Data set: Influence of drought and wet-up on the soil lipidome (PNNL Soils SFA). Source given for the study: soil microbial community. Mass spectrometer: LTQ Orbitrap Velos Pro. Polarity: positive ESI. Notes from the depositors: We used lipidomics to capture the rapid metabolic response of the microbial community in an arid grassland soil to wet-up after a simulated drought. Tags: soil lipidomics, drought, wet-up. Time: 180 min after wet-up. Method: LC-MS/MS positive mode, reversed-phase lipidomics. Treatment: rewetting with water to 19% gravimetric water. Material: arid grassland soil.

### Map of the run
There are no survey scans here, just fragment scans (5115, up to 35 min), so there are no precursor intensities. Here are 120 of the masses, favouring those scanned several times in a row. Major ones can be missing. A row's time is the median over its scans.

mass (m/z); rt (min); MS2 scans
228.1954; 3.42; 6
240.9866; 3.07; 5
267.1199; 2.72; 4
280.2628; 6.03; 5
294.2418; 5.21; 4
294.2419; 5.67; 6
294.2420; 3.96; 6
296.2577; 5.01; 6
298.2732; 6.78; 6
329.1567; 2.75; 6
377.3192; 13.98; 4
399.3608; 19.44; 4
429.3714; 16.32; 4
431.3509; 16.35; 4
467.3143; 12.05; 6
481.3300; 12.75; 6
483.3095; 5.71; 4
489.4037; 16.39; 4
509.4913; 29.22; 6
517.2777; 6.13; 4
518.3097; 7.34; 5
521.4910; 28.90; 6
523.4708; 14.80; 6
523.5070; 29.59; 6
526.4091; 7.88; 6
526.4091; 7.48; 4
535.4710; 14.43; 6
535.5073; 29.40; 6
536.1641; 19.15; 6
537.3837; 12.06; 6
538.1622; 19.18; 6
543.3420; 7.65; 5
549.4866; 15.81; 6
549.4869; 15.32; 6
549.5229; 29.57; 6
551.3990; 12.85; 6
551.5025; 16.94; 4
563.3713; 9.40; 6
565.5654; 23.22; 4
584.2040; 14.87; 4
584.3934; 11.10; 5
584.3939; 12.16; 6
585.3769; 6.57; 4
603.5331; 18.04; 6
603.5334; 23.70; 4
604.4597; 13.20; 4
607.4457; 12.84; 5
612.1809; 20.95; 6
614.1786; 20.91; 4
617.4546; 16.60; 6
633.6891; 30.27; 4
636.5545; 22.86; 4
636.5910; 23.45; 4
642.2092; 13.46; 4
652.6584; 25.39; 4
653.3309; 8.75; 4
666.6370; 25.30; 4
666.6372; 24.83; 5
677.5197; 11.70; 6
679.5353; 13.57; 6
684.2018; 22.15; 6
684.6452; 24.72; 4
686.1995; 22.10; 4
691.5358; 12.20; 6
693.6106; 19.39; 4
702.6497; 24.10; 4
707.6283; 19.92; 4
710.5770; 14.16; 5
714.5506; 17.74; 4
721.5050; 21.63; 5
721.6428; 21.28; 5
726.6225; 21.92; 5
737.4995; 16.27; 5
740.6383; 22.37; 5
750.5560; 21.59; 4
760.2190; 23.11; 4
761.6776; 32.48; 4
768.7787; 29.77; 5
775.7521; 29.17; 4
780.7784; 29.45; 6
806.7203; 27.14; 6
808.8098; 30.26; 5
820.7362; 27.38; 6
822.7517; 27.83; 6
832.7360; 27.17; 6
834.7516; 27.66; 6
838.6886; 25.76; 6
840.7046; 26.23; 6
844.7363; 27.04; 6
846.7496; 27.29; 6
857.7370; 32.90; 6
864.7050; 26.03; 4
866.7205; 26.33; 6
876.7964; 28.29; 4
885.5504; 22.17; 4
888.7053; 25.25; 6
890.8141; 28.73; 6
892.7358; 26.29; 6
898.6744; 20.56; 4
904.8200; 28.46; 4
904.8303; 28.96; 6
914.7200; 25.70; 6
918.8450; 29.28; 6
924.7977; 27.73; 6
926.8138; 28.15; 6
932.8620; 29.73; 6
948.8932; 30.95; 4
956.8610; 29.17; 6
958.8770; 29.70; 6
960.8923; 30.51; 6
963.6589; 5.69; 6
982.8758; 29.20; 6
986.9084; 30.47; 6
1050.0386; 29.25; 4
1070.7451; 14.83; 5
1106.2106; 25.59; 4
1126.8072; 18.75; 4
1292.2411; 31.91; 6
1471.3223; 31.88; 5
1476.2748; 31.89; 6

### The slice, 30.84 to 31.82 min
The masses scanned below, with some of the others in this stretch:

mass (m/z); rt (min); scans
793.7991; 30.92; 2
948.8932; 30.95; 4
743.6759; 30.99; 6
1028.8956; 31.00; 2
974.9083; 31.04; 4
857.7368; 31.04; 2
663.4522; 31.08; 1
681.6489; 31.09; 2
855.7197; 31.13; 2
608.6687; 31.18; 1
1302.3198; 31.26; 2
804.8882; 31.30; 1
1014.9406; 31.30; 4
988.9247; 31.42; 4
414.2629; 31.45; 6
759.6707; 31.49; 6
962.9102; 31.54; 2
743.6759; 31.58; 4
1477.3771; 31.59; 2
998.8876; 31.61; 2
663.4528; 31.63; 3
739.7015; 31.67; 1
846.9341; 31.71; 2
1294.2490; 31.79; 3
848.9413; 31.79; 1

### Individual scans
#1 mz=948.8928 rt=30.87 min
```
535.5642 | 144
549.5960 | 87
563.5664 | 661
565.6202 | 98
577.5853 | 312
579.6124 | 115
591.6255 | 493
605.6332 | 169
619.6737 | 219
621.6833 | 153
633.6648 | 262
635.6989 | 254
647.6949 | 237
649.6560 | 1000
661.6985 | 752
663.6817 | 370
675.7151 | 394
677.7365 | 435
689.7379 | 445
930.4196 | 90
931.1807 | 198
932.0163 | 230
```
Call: Ion formula probably C60H118NO6+.

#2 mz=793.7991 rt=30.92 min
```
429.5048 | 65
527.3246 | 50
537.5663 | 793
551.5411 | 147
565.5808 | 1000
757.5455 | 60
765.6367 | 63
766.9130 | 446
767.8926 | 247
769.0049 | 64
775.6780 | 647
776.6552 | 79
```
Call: Ion formula probably C52H105O4+. A better scan would help confirm this.

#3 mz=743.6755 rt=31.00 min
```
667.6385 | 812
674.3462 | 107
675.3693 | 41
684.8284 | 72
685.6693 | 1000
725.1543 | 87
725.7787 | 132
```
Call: Ion formula probably C49H88N2NaO+. A better scan would help confirm this. Some main peaks are unassigned, so the spectrum may be mixed.

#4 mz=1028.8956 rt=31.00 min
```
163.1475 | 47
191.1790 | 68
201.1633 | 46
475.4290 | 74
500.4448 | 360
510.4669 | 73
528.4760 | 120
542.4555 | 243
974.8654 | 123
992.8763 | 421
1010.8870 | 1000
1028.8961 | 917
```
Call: Precursor loses H2O to 1010.8870, 2 H2O to 992.8763, 3 H2O to 974.8654.

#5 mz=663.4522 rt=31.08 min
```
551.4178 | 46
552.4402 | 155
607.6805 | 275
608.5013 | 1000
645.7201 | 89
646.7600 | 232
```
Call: Composition C42H64O4P+; not identified further. A better scan would help confirm this. Some main peaks are unassigned, so the spectrum may be mixed.

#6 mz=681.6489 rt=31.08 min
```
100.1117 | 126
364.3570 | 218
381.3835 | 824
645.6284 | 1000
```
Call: Composition C42H85N2O4+; not identified further. Likely class: Fatty Acyls.
Peak assignments: 645.6284: C42H81N2O2+ (loss of 2 H2O); 381.3835: C24H49N2O+; 364.3570: C24H46NO+; 100.1117: C6H14N+

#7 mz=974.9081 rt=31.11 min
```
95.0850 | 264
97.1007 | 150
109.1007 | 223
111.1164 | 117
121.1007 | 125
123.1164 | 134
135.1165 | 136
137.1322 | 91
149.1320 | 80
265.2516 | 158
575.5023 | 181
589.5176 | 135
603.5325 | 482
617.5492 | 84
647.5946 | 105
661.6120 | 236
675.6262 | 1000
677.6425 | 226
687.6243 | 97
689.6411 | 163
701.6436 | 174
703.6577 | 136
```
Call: [M+NH4]+ of TG 59:2, C62H116O6 (rule-based lipid annotation).
Peak assignments: 703.6577: C46H87O4+; 701.6436: C46H85O4+; 689.6411: C45H85O4+; 687.6243: C45H83O4+; 677.6425: C44H85O4+; 675.6262: C44H83O4+; 661.6120: C43H81O4+; 647.5946: C42H79O4+; 617.5492: C40H73O4+; 603.5325: C39H71O4+; 589.5176: C38H69O4+; 575.5023: C37H67O4+; 265.2516: C18H33O+; 149.1320: C11H17+; 137.1322: C10H17+; 135.1165: C10H15+; 123.1164: C9H15+; 121.1007: C9H13+; 111.1164: C8H15+; 109.1007: C8H13+; 97.1007: C7H13+; 95.0850: C7H11+

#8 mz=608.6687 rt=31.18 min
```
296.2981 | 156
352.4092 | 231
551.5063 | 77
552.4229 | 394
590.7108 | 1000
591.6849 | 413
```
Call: Reads as inorganic or metal-containing ion.

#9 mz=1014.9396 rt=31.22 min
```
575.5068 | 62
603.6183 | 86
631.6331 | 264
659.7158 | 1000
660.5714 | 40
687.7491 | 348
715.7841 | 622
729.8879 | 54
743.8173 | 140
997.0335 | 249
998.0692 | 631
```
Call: Ion formula probably C65H124NO6+.

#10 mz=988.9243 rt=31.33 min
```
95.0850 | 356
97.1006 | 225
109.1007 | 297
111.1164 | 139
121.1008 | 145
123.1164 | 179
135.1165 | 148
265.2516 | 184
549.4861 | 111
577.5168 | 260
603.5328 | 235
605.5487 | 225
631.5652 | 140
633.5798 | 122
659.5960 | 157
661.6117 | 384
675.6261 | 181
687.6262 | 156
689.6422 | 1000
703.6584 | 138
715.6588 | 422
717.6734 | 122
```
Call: Lipid: TG 60:2 (C63H118O6, [M+NH4]+).
Peak assignments: 717.6734: C47H89O4+; 715.6588: C47H87O4+; 703.6584: C46H87O4+; 689.6422: C45H85O4+; 687.6262: C45H83O4+; 675.6261: C44H83O4+; 661.6117: C43H81O4+; 659.5960: C43H79O4+; 633.5798: C41H77O4+; 631.5652: C41H75O4+; 605.5487: C39H73O4+; 603.5328: C39H71O4+; 577.5168: C37H69O4+; 549.4861: C35H65O4+; 265.2516: C18H33O+; 135.1165: C10H15+; 123.1164: C9H15+; 121.1008: C9H13+; 111.1164: C8H15+; 109.1007: C8H13+; 97.1006: C7H13+; 95.0850: C7H11+

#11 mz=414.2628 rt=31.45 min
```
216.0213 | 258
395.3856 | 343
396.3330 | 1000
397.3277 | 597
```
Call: Composition C25H36NO4+; not identified further. A better scan would help confirm this. Some main peaks are unassigned, so the spectrum may be mixed.

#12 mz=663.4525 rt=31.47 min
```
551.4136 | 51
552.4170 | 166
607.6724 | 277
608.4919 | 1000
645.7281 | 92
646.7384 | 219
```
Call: Composition C42H64O4P+; not identified further. A better scan would help confirm this. Some main peaks are unassigned, so the spectrum may be mixed.

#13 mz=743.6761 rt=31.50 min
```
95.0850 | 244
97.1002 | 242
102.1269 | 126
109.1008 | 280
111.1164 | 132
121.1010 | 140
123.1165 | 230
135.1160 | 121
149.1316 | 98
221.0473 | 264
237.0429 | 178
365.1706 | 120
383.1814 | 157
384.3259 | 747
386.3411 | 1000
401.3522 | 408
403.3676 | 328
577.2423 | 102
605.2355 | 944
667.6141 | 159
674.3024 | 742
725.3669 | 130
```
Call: Small ions: 149.1316 C11H17+, 135.1160 C10H15+, 123.1165 C9H15+, 121.1010 C9H13+, 111.1164 C8H15+, 109.1008 C8H13+, 102.1269 C6H16N+, 97.1002 C7H13+, 95.0850 C7H11+.

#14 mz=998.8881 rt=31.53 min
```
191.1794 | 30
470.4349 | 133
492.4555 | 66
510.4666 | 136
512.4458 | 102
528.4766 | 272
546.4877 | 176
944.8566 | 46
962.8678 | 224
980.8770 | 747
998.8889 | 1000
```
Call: Precursor loses H2O to 980.8770, 2 H2O to 962.8678.

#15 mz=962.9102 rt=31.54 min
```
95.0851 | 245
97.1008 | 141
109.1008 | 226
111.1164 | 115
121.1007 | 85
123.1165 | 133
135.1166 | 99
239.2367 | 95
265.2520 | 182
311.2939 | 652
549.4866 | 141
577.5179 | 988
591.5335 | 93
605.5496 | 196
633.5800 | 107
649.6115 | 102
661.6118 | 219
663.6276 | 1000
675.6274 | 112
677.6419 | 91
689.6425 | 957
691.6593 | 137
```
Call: Lipid: TG 58:1 (C61H116O6, [M+NH4]+).
Peak assignments: 691.6593: C45H87O4+; 689.6425: C45H85O4+; 677.6419: C44H85O4+; 675.6274: C44H83O4+; 663.6276: C43H83O4+; 661.6118: C43H81O4+; 649.6115: C42H81O4+; 633.5800: C41H77O4+; 605.5496: C39H73O4+; 591.5335: C38H71O4+; 577.5179: C37H69O4+; 549.4866: C35H65O4+; 311.2939: C20H39O2+; 265.2520: C18H33O+; 239.2367: C16H31O+; 135.1166: C10H15+; 123.1165: C9H15+; 121.1007: C9H13+; 111.1164: C8H15+; 109.1008: C8H13+; 97.1008: C7H13+; 95.0851: C7H11+

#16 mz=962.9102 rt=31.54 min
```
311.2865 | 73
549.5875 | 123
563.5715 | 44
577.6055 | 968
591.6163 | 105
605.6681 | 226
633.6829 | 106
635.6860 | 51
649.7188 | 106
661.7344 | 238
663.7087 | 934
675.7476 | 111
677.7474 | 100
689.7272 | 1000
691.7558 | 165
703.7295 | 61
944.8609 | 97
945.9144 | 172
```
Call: Ion formula probably C61H120NO6+.

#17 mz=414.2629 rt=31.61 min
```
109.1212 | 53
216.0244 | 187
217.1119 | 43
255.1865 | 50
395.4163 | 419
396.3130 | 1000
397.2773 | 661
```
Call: Composition C25H36NO4+; not identified further. A better scan would help confirm this. Some main peaks are unassigned, so the spectrum may be mixed.

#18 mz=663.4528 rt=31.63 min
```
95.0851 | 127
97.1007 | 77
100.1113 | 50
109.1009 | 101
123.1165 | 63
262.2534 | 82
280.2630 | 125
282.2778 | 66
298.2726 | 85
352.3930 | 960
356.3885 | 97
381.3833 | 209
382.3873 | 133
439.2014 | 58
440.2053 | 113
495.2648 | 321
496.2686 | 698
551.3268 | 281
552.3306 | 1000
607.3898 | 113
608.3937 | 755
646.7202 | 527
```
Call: Composition C42H64O4P+; not identified further. Some main peaks are unassigned, so the spectrum may be mixed.

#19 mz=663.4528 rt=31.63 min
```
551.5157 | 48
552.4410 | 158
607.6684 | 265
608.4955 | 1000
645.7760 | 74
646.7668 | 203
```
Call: Composition C42H64O4P+; not identified further. A better scan would help confirm this. Some main peaks are unassigned, so the spectrum may be mixed.

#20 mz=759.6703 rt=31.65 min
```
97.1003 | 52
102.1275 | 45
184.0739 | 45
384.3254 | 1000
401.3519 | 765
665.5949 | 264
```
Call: Tentative formulas, best first: C46H87N4O4+ 0.11. Small ions: 97.1003 C7H13+.

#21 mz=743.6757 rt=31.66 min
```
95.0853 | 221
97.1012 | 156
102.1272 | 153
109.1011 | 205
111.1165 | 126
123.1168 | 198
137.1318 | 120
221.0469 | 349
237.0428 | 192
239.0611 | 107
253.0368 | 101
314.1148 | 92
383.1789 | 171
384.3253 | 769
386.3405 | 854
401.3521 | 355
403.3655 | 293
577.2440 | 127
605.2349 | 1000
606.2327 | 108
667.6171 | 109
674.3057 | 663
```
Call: Small ions: 137.1318 C10H17+, 123.1168 C9H15+, 111.1165 C8H15+, 109.1011 C8H13+, 102.1272 C6H16N+, 97.1012 C7H13+, 95.0853 C7H11+.

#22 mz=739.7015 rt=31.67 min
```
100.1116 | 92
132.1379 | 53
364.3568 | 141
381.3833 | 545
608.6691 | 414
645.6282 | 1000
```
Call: Tentative formulas, best first: C44H91N4O4+ 0.13. Small ions: 132.1379 C7H18NO+, 100.1116 C6H14N+.

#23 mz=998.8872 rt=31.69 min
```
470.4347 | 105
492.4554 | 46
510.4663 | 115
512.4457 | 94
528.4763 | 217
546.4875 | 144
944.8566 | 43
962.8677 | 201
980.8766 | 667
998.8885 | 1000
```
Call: Precursor loses H2O to 980.8766, 2 H2O to 962.8677.

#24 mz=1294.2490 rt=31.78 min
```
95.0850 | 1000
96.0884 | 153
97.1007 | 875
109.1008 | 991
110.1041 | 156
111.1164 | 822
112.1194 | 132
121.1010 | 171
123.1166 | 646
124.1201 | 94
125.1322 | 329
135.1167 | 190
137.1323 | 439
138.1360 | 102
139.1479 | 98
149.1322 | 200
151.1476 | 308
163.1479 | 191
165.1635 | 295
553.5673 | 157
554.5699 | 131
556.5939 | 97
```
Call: Small ions: 165.1635 C12H21+, 163.1479 C12H19+, 151.1476 C11H19+, 149.1322 C11H17+, 139.1479 C10H19+, 137.1323 C10H17+, 135.1167 C10H15+, 125.1322 C9H17+, 123.1166 C9H15+, 121.1010 C9H13+, 111.1164 C8H15+, 109.1008 C8H13+, 97.1007 C7H13+, 95.0850 C7H11+.

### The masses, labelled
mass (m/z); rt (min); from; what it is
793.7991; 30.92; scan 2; tentatively C52H105O4+
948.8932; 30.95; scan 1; tentatively C60H118NO6+
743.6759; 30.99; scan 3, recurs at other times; tentatively C49H88N2NaO+ (the spectrum may be mixed) (perhaps background, or a peak's tail)
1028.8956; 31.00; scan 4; unknown
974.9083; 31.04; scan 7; TG 59:2, C62H116O6 [M+NH4]+
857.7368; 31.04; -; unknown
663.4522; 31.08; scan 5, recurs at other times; probably C42H64O4P+ (the spectrum may be mixed) (perhaps background, or a peak's tail)
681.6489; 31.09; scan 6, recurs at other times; C42H85N2O4+ (perhaps background, or a peak's tail)
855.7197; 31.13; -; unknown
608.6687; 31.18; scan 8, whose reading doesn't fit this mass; unknown
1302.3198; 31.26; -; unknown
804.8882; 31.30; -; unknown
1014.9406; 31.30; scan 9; tentatively C65H124NO6+
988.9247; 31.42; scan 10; TG 60:2, C63H118O6 [M+NH4]+
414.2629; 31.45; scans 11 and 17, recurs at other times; probably C25H36NO4+ (the spectrum may be mixed) (perhaps background, or a peak's tail)
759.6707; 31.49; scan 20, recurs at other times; unknown (perhaps background, or a peak's tail)
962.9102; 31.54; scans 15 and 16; TG 58:1, C61H116O6 [M+NH4]+
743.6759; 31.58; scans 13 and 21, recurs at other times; unknown (perhaps background, or a peak's tail)
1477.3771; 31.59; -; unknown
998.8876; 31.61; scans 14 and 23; unknown
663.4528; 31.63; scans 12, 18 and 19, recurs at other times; probably C42H64O4P+ (the spectrum may be mixed) (perhaps background, or a peak's tail)
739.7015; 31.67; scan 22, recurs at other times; unknown (perhaps background, or a peak's tail)
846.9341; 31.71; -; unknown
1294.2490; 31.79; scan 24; unknown
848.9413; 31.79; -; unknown